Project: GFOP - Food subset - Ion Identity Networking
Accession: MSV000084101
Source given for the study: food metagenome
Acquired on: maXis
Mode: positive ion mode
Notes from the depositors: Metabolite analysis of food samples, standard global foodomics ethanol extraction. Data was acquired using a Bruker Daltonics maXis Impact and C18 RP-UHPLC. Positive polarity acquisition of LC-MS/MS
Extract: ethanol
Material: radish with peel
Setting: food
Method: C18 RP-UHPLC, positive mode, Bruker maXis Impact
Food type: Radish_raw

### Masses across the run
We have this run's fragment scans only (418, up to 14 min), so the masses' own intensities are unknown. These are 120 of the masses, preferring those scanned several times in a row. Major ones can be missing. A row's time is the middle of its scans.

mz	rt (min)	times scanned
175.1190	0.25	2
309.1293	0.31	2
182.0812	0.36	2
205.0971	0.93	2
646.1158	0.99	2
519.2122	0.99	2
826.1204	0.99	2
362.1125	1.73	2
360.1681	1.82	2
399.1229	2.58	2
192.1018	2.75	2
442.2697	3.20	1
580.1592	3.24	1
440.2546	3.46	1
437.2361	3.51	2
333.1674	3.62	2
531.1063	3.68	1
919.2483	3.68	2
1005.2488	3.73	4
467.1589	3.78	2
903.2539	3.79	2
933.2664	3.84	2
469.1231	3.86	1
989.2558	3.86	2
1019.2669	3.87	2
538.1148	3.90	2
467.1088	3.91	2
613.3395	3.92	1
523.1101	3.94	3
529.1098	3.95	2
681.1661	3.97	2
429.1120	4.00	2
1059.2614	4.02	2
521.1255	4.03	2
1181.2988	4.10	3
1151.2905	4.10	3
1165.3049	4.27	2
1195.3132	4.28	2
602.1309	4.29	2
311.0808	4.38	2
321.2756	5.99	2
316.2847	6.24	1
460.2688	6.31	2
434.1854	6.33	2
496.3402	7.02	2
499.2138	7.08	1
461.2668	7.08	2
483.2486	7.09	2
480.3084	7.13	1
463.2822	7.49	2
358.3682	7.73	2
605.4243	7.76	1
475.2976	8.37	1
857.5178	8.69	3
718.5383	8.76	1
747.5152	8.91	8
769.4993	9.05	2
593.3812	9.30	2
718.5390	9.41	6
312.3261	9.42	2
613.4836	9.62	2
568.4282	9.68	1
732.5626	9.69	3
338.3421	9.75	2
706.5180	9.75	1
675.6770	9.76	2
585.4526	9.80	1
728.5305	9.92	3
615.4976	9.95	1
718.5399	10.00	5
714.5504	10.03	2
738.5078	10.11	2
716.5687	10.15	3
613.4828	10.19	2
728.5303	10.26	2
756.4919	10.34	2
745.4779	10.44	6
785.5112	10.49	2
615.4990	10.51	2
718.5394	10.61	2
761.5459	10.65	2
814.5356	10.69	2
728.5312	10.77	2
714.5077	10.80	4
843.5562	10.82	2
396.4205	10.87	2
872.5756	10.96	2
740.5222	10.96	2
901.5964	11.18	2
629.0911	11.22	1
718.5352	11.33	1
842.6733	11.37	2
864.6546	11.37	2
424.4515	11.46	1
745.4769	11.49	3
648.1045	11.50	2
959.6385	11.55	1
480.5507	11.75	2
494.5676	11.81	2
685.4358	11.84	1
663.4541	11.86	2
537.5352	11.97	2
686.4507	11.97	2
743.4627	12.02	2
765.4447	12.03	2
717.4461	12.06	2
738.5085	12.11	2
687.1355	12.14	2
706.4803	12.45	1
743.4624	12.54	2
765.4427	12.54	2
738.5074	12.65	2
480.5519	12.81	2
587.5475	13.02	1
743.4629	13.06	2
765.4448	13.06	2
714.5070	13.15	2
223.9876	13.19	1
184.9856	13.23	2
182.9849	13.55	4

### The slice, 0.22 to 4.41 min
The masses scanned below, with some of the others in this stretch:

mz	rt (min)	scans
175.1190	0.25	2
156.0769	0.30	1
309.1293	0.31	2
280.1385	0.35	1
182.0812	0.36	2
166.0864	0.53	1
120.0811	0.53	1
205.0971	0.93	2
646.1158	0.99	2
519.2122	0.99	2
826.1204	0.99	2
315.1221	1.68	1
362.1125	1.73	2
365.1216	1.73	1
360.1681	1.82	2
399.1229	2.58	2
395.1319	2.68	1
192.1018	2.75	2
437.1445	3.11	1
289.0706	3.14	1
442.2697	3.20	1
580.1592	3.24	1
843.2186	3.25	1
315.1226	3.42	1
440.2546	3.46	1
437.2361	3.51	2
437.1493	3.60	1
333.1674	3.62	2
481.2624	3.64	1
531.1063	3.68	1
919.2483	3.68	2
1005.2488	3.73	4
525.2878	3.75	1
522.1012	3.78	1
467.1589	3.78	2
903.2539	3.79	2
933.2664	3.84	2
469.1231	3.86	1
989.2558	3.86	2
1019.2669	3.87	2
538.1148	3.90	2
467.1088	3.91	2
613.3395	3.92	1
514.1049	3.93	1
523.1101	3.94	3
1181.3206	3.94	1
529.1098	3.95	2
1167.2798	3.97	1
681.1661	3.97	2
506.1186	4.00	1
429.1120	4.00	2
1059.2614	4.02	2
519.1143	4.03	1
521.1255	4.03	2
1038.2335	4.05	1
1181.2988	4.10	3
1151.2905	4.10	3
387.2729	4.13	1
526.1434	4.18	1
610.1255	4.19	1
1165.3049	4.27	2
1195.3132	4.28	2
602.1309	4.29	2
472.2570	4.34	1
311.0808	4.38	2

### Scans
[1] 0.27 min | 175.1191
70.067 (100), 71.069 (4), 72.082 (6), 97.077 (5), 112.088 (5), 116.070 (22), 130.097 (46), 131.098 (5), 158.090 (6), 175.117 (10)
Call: [M+H]+ of C6H14N4O2, probably Arginine, NC(N)=NCCCC(N)C(=O)O.

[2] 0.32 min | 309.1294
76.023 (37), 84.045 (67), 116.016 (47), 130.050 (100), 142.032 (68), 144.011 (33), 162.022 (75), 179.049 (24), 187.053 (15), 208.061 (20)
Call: The ion is C11H21N2O8+. A better scan would help confirm this.

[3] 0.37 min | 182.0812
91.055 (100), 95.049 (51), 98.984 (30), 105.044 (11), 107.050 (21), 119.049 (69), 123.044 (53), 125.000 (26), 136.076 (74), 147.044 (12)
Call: [M+H]+ of C9H11NO3, probably Tyrosine, NC(Cc1ccc(O)cc1)C(=O)O. Confidence 0.88.
Candidates for C9H11NO3 [M+H]+, with the chance of each:
Tyrosine, NC(Cc1ccc(O)cc1)C(=O)O 0.88
not listed 0.12
Peak formulas, by exact mass:
147.044 C9H7O2+ loss of H2O + NH3
136.076 C8H10NO+ tyrosine immonium
123.044 C7H7O2+ loss of C2H5NO
119.049 C8H7O+ loss of CH5NO2
107.050 C7H7O+ hydroxybenzyl
95.049 C6H7O+ (*c1ccc(O)cc1)
91.055 C7H7+ benzyl/tropylium

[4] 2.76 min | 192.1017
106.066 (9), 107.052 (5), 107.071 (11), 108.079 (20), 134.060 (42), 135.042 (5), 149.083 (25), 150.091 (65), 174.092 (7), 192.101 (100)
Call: The ion is C11H14NO2+. A better scan would help confirm this. Confidence 0.93.
Peak formulas, by exact mass:
192.101 precursor
174.092 C11H12NO+ loss of H2O
150.091 C9H12NO+ loss of C2H2O
149.083 C9H11NO+•
134.060 C8H8NO+ loss of C3H6O
106.066 C7H8N+ loss of C4H6O2

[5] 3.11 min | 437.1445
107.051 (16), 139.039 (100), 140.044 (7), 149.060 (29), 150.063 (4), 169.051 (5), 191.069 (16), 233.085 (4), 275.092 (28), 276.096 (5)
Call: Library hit: OC1C(Oc2cc(O)c3c(c2)OC(c2ccc(O)cc2)C(O)C3)OC(CO)C(O)C1O; C21H24O10; [M+H]+. Isomers are not excluded. (Phenylpropanoids and polyketides > Flavonoids).
Peak formulas, by exact mass:
275.092 C15H15O5+
149.060 C9H9O2+
139.039 C7H7O3+

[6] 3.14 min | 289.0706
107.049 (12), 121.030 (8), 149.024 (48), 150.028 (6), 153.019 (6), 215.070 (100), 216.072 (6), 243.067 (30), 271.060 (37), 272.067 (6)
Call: [M+H]+ of C15H12O6, probably Dihydrokaempferol, O=C1c2c(O)cc(O)cc2OC(c2ccc(O)cc2)C1O. Confidence 0.72. Class: Flavonoids.
Candidates for C15H12O6 [M+H]+, with the chance of each:
Dihydrokaempferol, O=C1c2c(O)cc(O)cc2OC(c2ccc(O)cc2)C1O 0.72
not listed 0.28
Peak formulas, by exact mass:
271.060 C15H11O5+ loss of H2O
215.070 C13H11O3+ loss of C2H2O3
153.019 C7H5O4+
149.024 C8H5O3+
121.030 C7H5O2+
107.049 C7H7O+

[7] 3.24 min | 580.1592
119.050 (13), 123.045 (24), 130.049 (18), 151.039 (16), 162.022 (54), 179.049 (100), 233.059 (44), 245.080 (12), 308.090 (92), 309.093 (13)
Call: Best ion formula, uncertain: C25H30N3O11S+. Confidence 0.62. Class: Carboxylic acids and derivatives.
Peak formulas, by exact mass:
308.090 C15H16O7+•
162.022 C5H8NO3S+
151.039 C8H7O3+
130.049 C5H8NO3+
123.045 C7H7O2+
119.050 C8H7O+

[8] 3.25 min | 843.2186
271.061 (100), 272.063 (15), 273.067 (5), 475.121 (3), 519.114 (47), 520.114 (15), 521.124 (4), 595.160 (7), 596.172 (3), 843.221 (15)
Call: Ion C36H43O23+, likely [M+H]+ of C36H42O23; structure open. Confidence 0.70.
Peak formulas, by exact mass:
843.221 precursor
519.114 C24H23O13+
271.061 C15H11O5+

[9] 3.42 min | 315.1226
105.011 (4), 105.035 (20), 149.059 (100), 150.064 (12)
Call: Likely Diethylene glycol dibenzoate, O=C(OCCOCCOC(=O)c1ccccc1)c1ccccc1 or a close isomer (C18H18O5, [M+H]+). Confidence 0.89.
Candidates for C18H18O5 [M+H]+, with the chance of each:
Diethylene glycol dibenzoate, O=C(OCCOCCOC(=O)c1ccccc1)c1ccccc1 0.42
not listed 0.58
Peak formulas, by exact mass:
149.059 C9H9O2+

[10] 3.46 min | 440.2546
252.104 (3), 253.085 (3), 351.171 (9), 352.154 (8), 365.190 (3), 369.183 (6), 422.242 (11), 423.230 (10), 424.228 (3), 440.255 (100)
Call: Ion C25H34N3O4+, likely [M+H]+ of C25H33N3O4; structure open.

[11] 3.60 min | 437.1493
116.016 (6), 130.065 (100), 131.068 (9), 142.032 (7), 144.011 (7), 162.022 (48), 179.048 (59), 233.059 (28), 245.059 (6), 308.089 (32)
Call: Tentatively O=C(O)CNC(=O)C(CS)NC(=O)CCC(NCc1c[nH]c2ccccc12)C(=O)O or a related isomer (C19H24N4O6S, [M+H]+). Confidence 0.61. Class: Carboxylic acids and derivatives.
Candidates for C19H24N4O6S [M+H]+, with the chance of each:
O=C(O)CNC(=O)C(CS)NC(=O)CCC(NCc1c[nH]c2ccccc12)C(=O)O 0.20
NC(CCC(=O)NC(CSCc1c[nH]c2ccccc12)C(=O)NCC(=O)O)C(=O)O 0.05
not listed 0.75
Peak formulas, by exact mass:
245.059 C9H13N2O4S+
179.048 C5H11N2O3S+
144.011 C5H6NO2S+
142.032 C6H8NOS+
130.065 C9H8N+
116.016 C4H6NOS+

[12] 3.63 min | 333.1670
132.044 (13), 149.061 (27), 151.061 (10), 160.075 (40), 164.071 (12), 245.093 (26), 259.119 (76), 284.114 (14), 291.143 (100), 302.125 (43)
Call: Best ion formula, uncertain: C15H21N6O3+. Confidence 0.71.
Peak formulas, by exact mass:
302.125 C14H16N5O3+ loss of CH5N
284.114 C14H14N5O2+
259.119 C13H15N4O2+ loss of C2H6N2O
245.093 C13H13N2O3+ loss of C2H8N4
164.071 C9H10NO2+
160.075 C10H10NO+
151.061 C6H7N4O+
149.061 C9H9O2+
132.044 C8H6NO+

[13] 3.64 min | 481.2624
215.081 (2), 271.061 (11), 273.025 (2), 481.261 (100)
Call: Best ion formula, uncertain: C20H42NaO11+. This ion alone may not settle the call.

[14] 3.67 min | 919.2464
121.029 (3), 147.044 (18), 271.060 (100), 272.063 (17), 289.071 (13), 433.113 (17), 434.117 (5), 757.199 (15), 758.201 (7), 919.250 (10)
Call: Ion C42H47O23+, likely [M]+ of C42H47O23; structure open. Confidence 0.91.
Candidates for C42H46O23 [M+H]+, with the chance of each:
O=C(C=Cc1ccc(O)c(O)c1)OCC1OC(Oc2cc3c(OC4OC(CO)C(O)C(O)C4O)cc(=O)cc-3oc2-c2ccc(O)cc2)C(OC2OC(CO)C(O)C(O)C2O)C(O)C1O 0.06
O=C(C=Cc1ccc(O)c(O)c1)OCC1OC(OC2C(Oc3cc4c(OC5OC(CO)C(O)C(O)C5O)cc(=O)cc-4oc3-c3ccc(O)cc3)OC(CO)C(O)C2O)C(O)C(O)C1O 0.04
not listed 0.90
Peak formulas, by exact mass:
919.250 precursor
757.199 C36H37O18+
433.113 C21H21O10+
289.071 C15H13O6+
271.060 C15H11O5+
147.044 C9H7O2+

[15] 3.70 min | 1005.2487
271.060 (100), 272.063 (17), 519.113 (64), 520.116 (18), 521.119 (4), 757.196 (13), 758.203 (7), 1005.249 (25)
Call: Best ion formula, uncertain: C45H49O26+. Confidence 0.63.
Peak formulas, by exact mass:
1005.249 precursor
757.196 C36H37O18+
519.113 C24H23O13+
271.060 C15H11O5+

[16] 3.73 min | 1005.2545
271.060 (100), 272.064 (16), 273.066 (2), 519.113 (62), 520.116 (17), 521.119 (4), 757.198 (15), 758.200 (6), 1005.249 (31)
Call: Best ion formula, uncertain: C45H49O26+. Confidence 0.63.
Peak formulas, by exact mass:
1005.249 precursor
757.198 C36H37O18+
519.113 C24H23O13+
271.060 C15H11O5+

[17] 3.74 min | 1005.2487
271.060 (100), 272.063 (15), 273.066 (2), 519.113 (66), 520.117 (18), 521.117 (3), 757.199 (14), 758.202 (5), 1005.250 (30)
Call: Best ion formula, uncertain: C45H49O26+. Confidence 0.63.
Peak formulas, by exact mass:
1005.250 precursor
757.199 C36H37O18+
519.113 C24H23O13+
271.060 C15H11O5+

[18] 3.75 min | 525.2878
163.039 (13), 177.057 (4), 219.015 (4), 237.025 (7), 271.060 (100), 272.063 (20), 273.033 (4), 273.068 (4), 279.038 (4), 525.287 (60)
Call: Best ion formula, uncertain: C22H46NaO12+. This ion alone may not settle the call.

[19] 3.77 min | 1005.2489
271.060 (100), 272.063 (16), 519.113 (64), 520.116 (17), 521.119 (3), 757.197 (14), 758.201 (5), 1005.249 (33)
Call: Best ion formula, uncertain: C45H49O26+. Confidence 0.63.
Peak formulas, by exact mass:
1005.249 precursor
757.197 C36H37O18+
519.113 C24H23O13+
271.060 C15H11O5+

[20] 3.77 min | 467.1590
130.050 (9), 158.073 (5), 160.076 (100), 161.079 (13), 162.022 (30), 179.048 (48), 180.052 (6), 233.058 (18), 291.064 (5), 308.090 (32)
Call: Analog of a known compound (O=C(O)CNC(=O)C(CS)NC(=O)CCC(NCc1c[nH]c2ccccc12)C(=O)O); mass difference +30.0106, +CH2O. Formula C20H26N4O7S, [M+H]+. The scaffold is a hypothesis.
Peak formulas, by exact mass:
308.090 C15H16O7+•
179.048 C5H11N2O3S+
162.022 C5H8NO3S+
160.076 C10H10NO+
130.050 C5H8NO3+

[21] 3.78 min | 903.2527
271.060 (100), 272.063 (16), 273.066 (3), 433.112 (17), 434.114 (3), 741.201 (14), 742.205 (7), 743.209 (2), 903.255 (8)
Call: Ion C42H47O22+, likely [M]+ of C42H47O22; structure open. Confidence 0.92.
Candidates, with the chance of each:
O=C(C=Cc1ccc(O)cc1)OCC1OC(Oc2cc3c(OC4OC(CO)C(O)C(O)C4O)cc(=O)cc-3oc2-c2ccc(O)cc2)C(OC2OC(CO)C(O)C(O)C2O)C(O)C1O as [M+H]+ 0.05
O=C(C=Cc1ccc(O)cc1)OCC1OC(OC2C(Oc3cc4c(OC5OC(CO)C(O)C(O)C5O)cc(O)cc4[o+]c3-c3ccc(O)cc3)OC(CO)C(O)C2O)C(O)C(O)C1O as [M]+ 0.05
not listed 0.90
Peak formulas, by exact mass:
903.255 precursor
741.201 C36H37O17+
433.112 C21H21O10+
271.060 C15H11O5+

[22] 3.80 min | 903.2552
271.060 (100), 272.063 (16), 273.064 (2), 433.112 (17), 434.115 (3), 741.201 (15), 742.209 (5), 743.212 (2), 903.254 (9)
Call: Ion C42H47O22+, likely [M]+ of C42H47O22; structure open. Confidence 0.92. Class: Flavonoids.
Candidates, with the chance of each:
O=C(C=Cc1ccc(O)cc1)OCC1OC(Oc2cc3c(OC4OC(CO)C(O)C(O)C4O)cc(=O)cc-3oc2-c2ccc(O)cc2)C(OC2OC(CO)C(O)C(O)C2O)C(O)C1O as [M+H]+ 0.05
O=C(C=Cc1ccc(O)cc1)OCC1OC(OC2C(Oc3cc4c(OC5OC(CO)C(O)C(O)C5O)cc(O)cc4[o+]c3-c3ccc(O)cc3)OC(CO)C(O)C2O)C(O)C(O)C1O as [M]+ 0.05
not listed 0.90
Peak formulas, by exact mass:
903.254 precursor
741.201 C36H37O17+
433.112 C21H21O10+
271.060 C15H11O5+

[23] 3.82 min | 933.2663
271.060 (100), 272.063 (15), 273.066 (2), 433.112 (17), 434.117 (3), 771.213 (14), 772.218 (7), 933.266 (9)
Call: Ion C43H49O23+, likely [M]+ of C43H49O23; structure open. Confidence 0.84. Class: Flavonoids.
Candidates, with the chance of each:
COc1cc(C=CC(O)=[O+]CC2OC(OC3=Cc4c(cc(O)cc4OC4OC(CO)C(O)C(O)C4O)OC3=C3C=CC(=O)C=C3)C(OC3OC(CO)C(O)C(O)C3O)C(O)C2O)ccc1O as [M]+ 0.07
COc1cc(C=CC(=O)OCC2OC(OC3C(Oc4cc5c(OC6OC(CO)C(O)C(O)C6O)cc(=O)cc-5oc4-c4ccc(O)cc4)OC(CO)C(O)C3O)C(O)C(O)C2O)ccc1O as [M+H]+ 0.04
not listed 0.89
Peak formulas, by exact mass:
933.266 precursor
771.213 C37H39O18+
433.112 C21H21O10+
271.060 C15H11O5+

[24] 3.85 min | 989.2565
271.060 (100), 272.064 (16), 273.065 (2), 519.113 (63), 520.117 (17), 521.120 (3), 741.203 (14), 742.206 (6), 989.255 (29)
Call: The ion is C45H49O25+. Confidence 0.99.
Candidates, with the chance of each:
O=C(O)CC(=O)OCC1OC(Oc2cc(=O)cc3oc(-c4ccc(O)cc4)c(OC4OC(COC(=O)C=Cc5ccc(O)cc5)C(O)C(O)C4OC4OC(CO)C(O)C(O)C4O)cc2-3)C(O)C(O)C1O as [M+H]+ 0.29
COc1cc(C=CC(=O)OCC2OC(Oc3cc4c(OC5OC(COC(=O)CC(=O)O)C(O)C(O)C5O)cc(=O)cc-4oc3-c3ccc(O)cc3)C(OC3OCC(O)C(O)C3O)C(O)C2O)ccc1O as [M+H]+ 0.05
O=C(O)CC(=O)OCC1OC(Oc2cc(O)cc3[o+]c(-c4ccc(O)cc4)c(OC4OC(CO)C(O)C(O)C4OC4OC(COC(=O)C=Cc5ccc(O)cc5)C(O)C(O)C4O)cc23)C(O)C(O)C1O as [M]+ (in silico) 0.04
not listed 0.62
Peak formulas, by exact mass:
989.255 precursor
741.203 C36H37O17+
519.113 C24H23O13+
271.060 C15H11O5+

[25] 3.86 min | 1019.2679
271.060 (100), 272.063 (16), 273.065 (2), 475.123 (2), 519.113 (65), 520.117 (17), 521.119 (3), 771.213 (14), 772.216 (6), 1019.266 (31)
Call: The ion is C46H51O26+. Confidence 0.98. Class: Flavonoids.
Peak formulas, by exact mass:
1019.266 precursor
771.213 C37H39O18+
519.113 C24H23O13+
271.060 C15H11O5+

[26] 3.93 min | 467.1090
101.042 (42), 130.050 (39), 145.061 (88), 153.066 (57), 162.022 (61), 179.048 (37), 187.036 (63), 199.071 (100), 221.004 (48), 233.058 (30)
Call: Fragments with one fitting formula: 153.066 C7H9N2O2+, 145.061 C5H9N2O3+, 130.050 C5H8NO3+. No formula scored well. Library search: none.

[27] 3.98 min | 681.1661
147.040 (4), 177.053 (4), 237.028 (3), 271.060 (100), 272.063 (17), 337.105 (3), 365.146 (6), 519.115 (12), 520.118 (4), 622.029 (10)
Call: Tentatively Pelargonidin 3-(6''-malonylglucoside)-5-glucoside, O=C(O)CC(=O)OCC1OC(Oc2cc3c(OC4OC(CO)C(O)C(O)C4O)cc(O)cc3[o+]c2-c2ccc(O)cc2)C(O)C(O)C1O or a related isomer (C30H33O18, [M]+). Confidence 0.51.
Peak formulas, by exact mass:
519.115 C24H23O13+
365.146 C15H25O10+
271.060 C15H11O5+

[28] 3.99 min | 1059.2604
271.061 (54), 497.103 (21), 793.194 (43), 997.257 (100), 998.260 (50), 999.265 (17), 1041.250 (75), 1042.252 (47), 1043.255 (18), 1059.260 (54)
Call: Neutral losses: H2O to 1041.250. No formula scored well. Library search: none.

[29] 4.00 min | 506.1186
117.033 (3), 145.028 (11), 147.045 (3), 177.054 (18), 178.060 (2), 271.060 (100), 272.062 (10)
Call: No formula scored well. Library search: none.

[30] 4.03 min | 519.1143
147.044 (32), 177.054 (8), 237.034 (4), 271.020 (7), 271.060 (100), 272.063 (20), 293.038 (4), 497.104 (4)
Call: The ion is C24H23O13+. Confidence 0.97.
Peak formulas, by exact mass:
271.060 C15H11O5+
147.044 C9H7O2+

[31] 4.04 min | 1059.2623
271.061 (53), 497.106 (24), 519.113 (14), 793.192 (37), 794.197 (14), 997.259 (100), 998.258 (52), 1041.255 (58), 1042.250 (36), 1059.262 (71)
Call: Best ion formula, uncertain: C46H52NaO27+. This ion alone may not settle the call. Confidence 0.64.
Peak formulas, by exact mass:
1059.262 precursor
998.258 C43H50O27+•
997.259 C45H50NaO24+ loss of CH2O3
497.106 C23H22NaO11+
271.061 C15H11O5+

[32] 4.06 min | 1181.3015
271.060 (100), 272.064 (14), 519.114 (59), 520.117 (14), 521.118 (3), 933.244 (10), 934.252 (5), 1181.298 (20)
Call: Ion C55H57O29+, likely [M]+ of C55H57O29; structure open. Confidence 0.88. Class: Flavonoids.
Peak formulas, by exact mass:
1181.298 precursor
933.244 C46H45O21+
519.114 C24H23O13+
271.060 C15H11O5+

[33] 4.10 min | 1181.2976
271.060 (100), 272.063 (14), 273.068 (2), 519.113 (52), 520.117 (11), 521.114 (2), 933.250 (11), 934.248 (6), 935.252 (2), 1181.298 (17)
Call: Ion C55H57O29+, likely [M]+ of C55H57O29; structure open. Confidence 0.88.
Peak formulas, by exact mass:
1181.298 precursor
933.250 C39H49O26+
519.113 C24H23O13+
271.060 C15H11O5+

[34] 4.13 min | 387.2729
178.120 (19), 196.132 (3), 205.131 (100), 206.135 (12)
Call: The ion is C20H36N4NaO2+. Confidence 0.98.
Peak formulas, by exact mass:
205.131 C10H18N2NaO+
178.120 C9H17NNaO+

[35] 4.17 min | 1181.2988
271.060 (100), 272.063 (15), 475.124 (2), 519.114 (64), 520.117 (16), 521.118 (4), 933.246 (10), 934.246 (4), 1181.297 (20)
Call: Ion C55H57O29+, likely [M]+ of C55H57O29; structure open. Confidence 0.88. Class: Flavonoids.
Peak formulas, by exact mass:
1181.297 precursor
933.246 C46H45O21+
519.114 C24H23O13+
271.060 C15H11O5+

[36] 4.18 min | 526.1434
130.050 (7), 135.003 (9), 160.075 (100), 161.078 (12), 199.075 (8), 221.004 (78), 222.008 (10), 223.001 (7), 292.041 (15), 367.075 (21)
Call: Fragments with one fitting formula: 160.075 C10H10NO+, 130.050 C5H8NO3+. No formula scored well. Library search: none.

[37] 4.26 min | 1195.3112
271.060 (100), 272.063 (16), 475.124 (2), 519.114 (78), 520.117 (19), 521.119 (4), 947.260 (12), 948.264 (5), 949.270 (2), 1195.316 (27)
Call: The ion is C56H59O29+. Confidence 0.97.
Candidates for C56H58O29 [M+H]+, with the chance of each:
COc1cc(C=CC(=O)OCC2OC(OC3C(Oc4cc5c(OC6OC(COC(=O)CC(=O)O)C(O)C(O)C6O)cc(=O)cc-5oc4-c4ccc(O)cc4)OC(COC(=O)C=Cc4ccc(O)c(OC)c4)C(O)C3O)C(O)C(O)C2O)ccc1O 0.28
COc1cc(C=CC(=O)OCC2OC(Oc3cc4c(OC5OC(COC(=O)CC(=O)O)C(O)C(O)C5O)cc(=O)cc-4oc3-c3ccc(O)cc3)C(OC3OCC(O)C(O)C3OC(=O)C=Cc3cc(OC)c(O)c(OC)c3)C(O)C2O)ccc1O 0.23
not listed 0.49
Peak formulas, by exact mass:
1195.316 precursor
947.260 C47H47O21+
519.114 C24H23O13+
271.060 C15H11O5+

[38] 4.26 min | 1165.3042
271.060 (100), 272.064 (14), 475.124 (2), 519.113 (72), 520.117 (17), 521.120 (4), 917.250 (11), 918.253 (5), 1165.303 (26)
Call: Ion C55H57O28+, likely [M]+ of C55H57O28; structure open. Confidence 0.92.
Candidates, with the chance of each:
COc1cc(C=CC(=O)OCC2OC(Oc3cc4c(OC5OC(COC(=O)CC(=O)O)C(O)C(O)C5O)cc(O)cc4[o+]c3-c3ccc(O)cc3)C(OC3OC(COC(=O)C=Cc4ccc(O)cc4)C(O)C(O)C3O)C(O)C2O)ccc1O as [M]+ 0.16
COc1cc(C=CC(=O)OCC2OC(Oc3cc4c(OC5OC(COC(=O)CC(=O)O)C(O)C(O)C5O)cc(=O)cc-4oc3-c3ccc(O)cc3)C(OC3OCC(O)C(O)C3OC(=O)C=Cc3ccc(O)c(OC)c3)C(O)C2O)ccc1O as [M+H]+ 0.06
not listed 0.78
Peak formulas, by exact mass:
1165.303 precursor
917.250 C46H45O20+
519.113 C24H23O13+
271.060 C15H11O5+

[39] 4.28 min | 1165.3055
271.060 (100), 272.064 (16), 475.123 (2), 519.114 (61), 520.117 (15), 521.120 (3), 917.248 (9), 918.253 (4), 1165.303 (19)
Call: Ion C55H57O28+, likely [M]+ of C55H57O28; structure open. Confidence 0.92.
Candidates, with the chance of each:
COc1cc(C=CC(=O)OCC2OC(Oc3cc4c(OC5OC(COC(=O)CC(=O)O)C(O)C(O)C5O)cc(O)cc4[o+]c3-c3ccc(O)cc3)C(OC3OC(COC(=O)C=Cc4ccc(O)cc4)C(O)C(O)C3O)C(O)C2O)ccc1O as [M]+ 0.16
COc1cc(C=CC(=O)OCC2OC(Oc3cc4c(OC5OC(COC(=O)CC(=O)O)C(O)C(O)C5O)cc(=O)cc-4oc3-c3ccc(O)cc3)C(OC3OCC(O)C(O)C3OC(=O)C=Cc3ccc(O)c(OC)c3)C(O)C2O)ccc1O as [M+H]+ 0.06
not listed 0.78
Peak formulas, by exact mass:
1165.303 precursor
917.248 C46H45O20+
519.114 C24H23O13+
271.060 C15H11O5+

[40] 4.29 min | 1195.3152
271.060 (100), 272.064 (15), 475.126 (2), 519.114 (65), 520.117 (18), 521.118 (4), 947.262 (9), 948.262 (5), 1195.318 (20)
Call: The ion is C56H59O29+. Confidence 0.97.
Candidates for C56H58O29 [M+H]+, with the chance of each:
COc1cc(C=CC(=O)OCC2OC(OC3C(Oc4cc5c(OC6OC(COC(=O)CC(=O)O)C(O)C(O)C6O)cc(=O)cc-5oc4-c4ccc(O)cc4)OC(COC(=O)C=Cc4ccc(O)c(OC)c4)C(O)C3O)C(O)C(O)C2O)ccc1O 0.28
COc1cc(C=CC(=O)OCC2OC(Oc3cc4c(OC5OC(COC(=O)CC(=O)O)C(O)C(O)C5O)cc(=O)cc-4oc3-c3ccc(O)cc3)C(OC3OCC(O)C(O)C3OC(=O)C=Cc3cc(OC)c(O)c(OC)c3)C(O)C2O)ccc1O 0.23
not listed 0.49
Peak formulas, by exact mass:
1195.318 precursor
947.262 C47H47O21+
519.114 C24H23O13+
271.060 C15H11O5+

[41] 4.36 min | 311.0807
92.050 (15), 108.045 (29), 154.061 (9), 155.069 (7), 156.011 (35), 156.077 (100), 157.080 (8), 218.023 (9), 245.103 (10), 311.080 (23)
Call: [M+H]+ of C12H14N4O4S, probably Sulfadimethoxine, COc1cc(NS(=O)(=O)c2ccc(N)cc2)nc(OC)n1. Confidence 0.79. Class: Benzene and substituted derivatives.
Candidates for C12H14N4O4S [M+H]+, with the chance of each:
Sulfadimethoxine, COc1cc(NS(=O)(=O)c2ccc(N)cc2)nc(OC)n1 0.79
sulphamoprine, COc1cc(OC)nc(NS(=O)(=O)c2ccc(N)cc2)n1 0.09
Sulfadoxine, COc1ncnc(NS(=O)(=O)c2ccc(N)cc2)c1OC 0.05
not listed 0.07
Peak formulas, by exact mass:
311.080 precursor
245.103 C12H13N4O2+ loss of H2O2S
218.023 C6H8N3O4S+ (*S(=O)(=O)Nc1cc(OC)nc(OC)n1)
156.077 C6H10N3O2+ (*Nc1cc(OC)nc(OC)n1)
156.011 C6H6NO2S+ (*S(=O)(=O)c1ccc(N)cc1)
154.061 C6H8N3O2+ (*Nc1cc(OC)nc(OC)n1)
108.045 C6H6NO+
92.050 C6H6N+ (*c1ccc(N)cc1)

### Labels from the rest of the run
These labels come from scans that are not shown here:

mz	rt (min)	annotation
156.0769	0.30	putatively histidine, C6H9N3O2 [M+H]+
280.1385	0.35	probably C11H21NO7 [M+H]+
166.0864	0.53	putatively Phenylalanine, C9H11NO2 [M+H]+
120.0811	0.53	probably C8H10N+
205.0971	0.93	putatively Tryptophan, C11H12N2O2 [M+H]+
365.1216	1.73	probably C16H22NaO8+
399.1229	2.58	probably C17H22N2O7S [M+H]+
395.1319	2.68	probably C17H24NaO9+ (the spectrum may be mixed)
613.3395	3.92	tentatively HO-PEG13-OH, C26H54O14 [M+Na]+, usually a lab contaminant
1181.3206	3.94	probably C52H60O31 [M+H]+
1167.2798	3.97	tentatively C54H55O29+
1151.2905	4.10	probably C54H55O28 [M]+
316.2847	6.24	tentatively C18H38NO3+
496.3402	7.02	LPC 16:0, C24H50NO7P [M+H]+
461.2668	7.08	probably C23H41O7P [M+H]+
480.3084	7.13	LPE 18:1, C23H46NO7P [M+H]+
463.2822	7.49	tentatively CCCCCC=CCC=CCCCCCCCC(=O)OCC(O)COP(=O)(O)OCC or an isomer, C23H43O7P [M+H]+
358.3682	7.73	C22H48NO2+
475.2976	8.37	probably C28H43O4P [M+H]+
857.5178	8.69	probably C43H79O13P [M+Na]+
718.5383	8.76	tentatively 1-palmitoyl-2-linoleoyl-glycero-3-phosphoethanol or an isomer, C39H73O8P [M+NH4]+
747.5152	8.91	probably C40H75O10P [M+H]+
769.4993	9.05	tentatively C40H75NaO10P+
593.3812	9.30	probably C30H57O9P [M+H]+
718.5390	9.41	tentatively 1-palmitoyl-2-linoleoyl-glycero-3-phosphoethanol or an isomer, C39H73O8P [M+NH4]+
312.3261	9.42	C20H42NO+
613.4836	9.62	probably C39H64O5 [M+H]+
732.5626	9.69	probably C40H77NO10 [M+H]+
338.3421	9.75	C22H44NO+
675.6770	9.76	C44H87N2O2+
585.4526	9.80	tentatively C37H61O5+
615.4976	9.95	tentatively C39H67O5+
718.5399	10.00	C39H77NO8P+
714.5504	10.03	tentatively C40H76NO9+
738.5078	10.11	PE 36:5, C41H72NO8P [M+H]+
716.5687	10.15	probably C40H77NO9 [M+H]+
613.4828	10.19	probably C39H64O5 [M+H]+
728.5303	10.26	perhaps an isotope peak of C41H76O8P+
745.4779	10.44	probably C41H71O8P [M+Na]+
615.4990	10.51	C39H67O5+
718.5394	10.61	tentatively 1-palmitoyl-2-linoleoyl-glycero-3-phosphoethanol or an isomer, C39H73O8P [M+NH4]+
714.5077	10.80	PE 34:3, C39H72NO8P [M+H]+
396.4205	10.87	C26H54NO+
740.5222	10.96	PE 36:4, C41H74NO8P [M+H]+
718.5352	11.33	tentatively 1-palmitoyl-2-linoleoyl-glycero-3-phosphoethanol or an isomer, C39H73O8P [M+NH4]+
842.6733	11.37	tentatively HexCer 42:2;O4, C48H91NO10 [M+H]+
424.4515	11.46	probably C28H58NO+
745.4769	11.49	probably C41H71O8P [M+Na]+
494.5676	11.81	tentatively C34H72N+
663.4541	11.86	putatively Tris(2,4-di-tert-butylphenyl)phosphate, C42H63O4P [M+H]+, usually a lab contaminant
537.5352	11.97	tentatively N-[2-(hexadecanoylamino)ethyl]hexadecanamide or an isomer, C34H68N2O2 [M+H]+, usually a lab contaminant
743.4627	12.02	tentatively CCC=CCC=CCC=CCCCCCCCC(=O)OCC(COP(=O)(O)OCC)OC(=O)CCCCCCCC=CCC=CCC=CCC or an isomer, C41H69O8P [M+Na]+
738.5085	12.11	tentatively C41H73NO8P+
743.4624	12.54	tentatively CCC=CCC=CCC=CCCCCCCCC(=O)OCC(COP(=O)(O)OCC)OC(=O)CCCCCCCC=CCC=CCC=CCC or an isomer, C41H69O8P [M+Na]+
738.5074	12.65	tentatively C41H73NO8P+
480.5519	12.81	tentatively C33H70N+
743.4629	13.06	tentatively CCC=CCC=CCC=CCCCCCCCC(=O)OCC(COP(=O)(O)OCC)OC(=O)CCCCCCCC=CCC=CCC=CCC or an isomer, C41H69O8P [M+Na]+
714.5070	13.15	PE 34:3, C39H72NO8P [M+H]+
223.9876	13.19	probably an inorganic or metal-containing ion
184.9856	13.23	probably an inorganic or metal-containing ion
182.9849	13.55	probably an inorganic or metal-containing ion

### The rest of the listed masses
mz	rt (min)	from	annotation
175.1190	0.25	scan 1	likely Arginine, C6H14N4O2 [M+H]+
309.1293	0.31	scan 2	probably C11H21N2O8+
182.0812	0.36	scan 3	likely Tyrosine, C9H11NO3 [M+H]+
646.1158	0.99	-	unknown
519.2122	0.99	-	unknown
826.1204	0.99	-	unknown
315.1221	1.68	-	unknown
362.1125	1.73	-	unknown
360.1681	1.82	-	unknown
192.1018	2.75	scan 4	probably C11H14NO2+
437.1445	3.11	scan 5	putatively OCC1OC(Oc2cc(O)c3c(c2)OC(c2ccc(O)cc2)C(O)C3)C(O)C(O)C1O or an isomer, C21H24O10 [M+H]+
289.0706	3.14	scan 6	likely Dihydrokaempferol, C15H12O6 [M+H]+
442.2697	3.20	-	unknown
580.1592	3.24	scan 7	tentatively C25H30N3O11S+
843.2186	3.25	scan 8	probably C36H42O23 [M+H]+
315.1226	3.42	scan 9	likely Diethylene glycol dibenzoate or an isomer, C18H18O5 [M+H]+, usually a lab contaminant
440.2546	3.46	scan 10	probably C25H33N3O4 [M+H]+
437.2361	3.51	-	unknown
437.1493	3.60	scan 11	tentatively O=C(O)CNC(=O)C(CS)NC(=O)CCC(NCc1c[nH]c2ccccc12)C(=O)O or an isomer, C19H24N4O6S [M+H]+
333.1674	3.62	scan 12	tentatively C15H21N6O3+
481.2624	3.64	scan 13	tentatively C20H42NaO11+
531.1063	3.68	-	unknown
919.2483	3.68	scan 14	probably C42H47O23 [M]+
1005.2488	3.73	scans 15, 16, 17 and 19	tentatively C45H49O26+
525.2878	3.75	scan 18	tentatively C22H46NaO12+
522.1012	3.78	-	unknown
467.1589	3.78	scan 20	probably C20H26N4O7S [M+H]+
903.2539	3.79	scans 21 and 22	probably C42H47O22 [M]+
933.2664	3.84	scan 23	probably C43H49O23 [M]+
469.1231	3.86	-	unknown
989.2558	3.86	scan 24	C45H49O25+
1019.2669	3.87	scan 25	C46H51O26+
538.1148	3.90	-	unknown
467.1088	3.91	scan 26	unknown
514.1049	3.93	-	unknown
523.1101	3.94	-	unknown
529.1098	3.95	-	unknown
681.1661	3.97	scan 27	tentatively Pelargonidin 3-(6''-malonylglucoside)-5-glucoside or an isomer, C30H33O18 [M]+
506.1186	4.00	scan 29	unknown
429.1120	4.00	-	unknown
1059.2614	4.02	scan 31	tentatively C46H52NaO27+
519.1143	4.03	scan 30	C24H23O13+
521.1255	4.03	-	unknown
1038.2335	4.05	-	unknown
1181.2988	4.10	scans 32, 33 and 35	probably C55H57O29 [M]+
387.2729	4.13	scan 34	C20H36N4NaO2+
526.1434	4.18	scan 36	unknown
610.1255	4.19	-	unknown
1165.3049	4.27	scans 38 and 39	probably C55H57O28 [M]+
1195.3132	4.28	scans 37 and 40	C56H59O29+
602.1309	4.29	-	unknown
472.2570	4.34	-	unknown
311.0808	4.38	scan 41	likely Sulfadimethoxine, C12H14N4O4S [M+H]+, often an added standard
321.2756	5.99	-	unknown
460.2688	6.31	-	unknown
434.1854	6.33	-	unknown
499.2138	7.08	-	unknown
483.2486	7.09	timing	probably [M+Na]+ of the molecule that gives 461.2668 (C23H41O7P)
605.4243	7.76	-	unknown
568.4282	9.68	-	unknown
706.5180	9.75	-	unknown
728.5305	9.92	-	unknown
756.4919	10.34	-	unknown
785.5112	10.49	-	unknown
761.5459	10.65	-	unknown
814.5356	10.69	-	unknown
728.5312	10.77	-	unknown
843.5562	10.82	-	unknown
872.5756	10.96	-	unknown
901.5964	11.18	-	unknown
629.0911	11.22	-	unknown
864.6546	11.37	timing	probably [M+Na]+ of the molecule that gives 842.6733 (tentatively HexCer 42:2;O4)
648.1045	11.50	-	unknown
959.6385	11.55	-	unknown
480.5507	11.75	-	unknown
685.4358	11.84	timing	probably [M+Na]+ of the molecule that gives 663.4541 (putatively Tris(2,4-di-tert-butylphenyl)phosphate), usually a lab contaminant
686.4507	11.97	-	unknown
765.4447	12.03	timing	probably [M+2Na-H]+ of the molecule that gives 743.4627 (C41H69O8P)
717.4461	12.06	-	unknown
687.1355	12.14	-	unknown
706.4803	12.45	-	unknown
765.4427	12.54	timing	probably [M+2Na-H]+ of the molecule that gives 743.4624 (C41H69O8P)
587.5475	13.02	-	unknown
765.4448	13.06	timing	probably [M+2Na-H]+ of the molecule that gives 743.4629 (C41H69O8P)

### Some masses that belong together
- At 7.08 min, 2 masses probably come from one molecule, C23H41O7P: 461.2668 [M+H]+ and 483.2486 [M+Na]+.
- At 11.37 min, 2 masses probably come from one molecule, tentatively HexCer 42:2;O4 (C48H91NO10): 842.6733 [M+H]+ and 864.6546 [M+Na]+.
- At 11.86 min, 2 masses probably come from one molecule, putatively Tris(2,4-di-tert-butylphenyl)phosphate (C42H63O4P), usually a lab contaminant: 663.4541 [M+H]+ and 685.4358 [M+Na]+.
- At 12.02 min, 2 masses probably come from one molecule, tentatively CCC=CCC=CCC=CCCCCCCCC(=O)OCC(COP(=O)(O)OCC)OC(=O)CCCCCCCC=CCC=CCC=CCC or an isomer (C41H69O8P): 743.4627 [M+Na]+ and 765.4447 [M+2Na-H]+.
- At 12.54 min, 2 masses probably come from one molecule, tentatively CCC=CCC=CCC=CCCCCCCCC(=O)OCC(COP(=O)(O)OCC)OC(=O)CCCCCCCC=CCC=CCC=CCC or an isomer (C41H69O8P): 743.4624 [M+Na]+ and 765.4427 [M+2Na-H]+.
- At 13.06 min, 2 masses probably come from one molecule, tentatively CCC=CCC=CCC=CCCCCCCCC(=O)OCC(COP(=O)(O)OCC)OC(=O)CCCCCCCC=CCC=CCC=CCC or an isomer (C41H69O8P): 743.4629 [M+Na]+ and 765.4448 [M+2Na-H]+.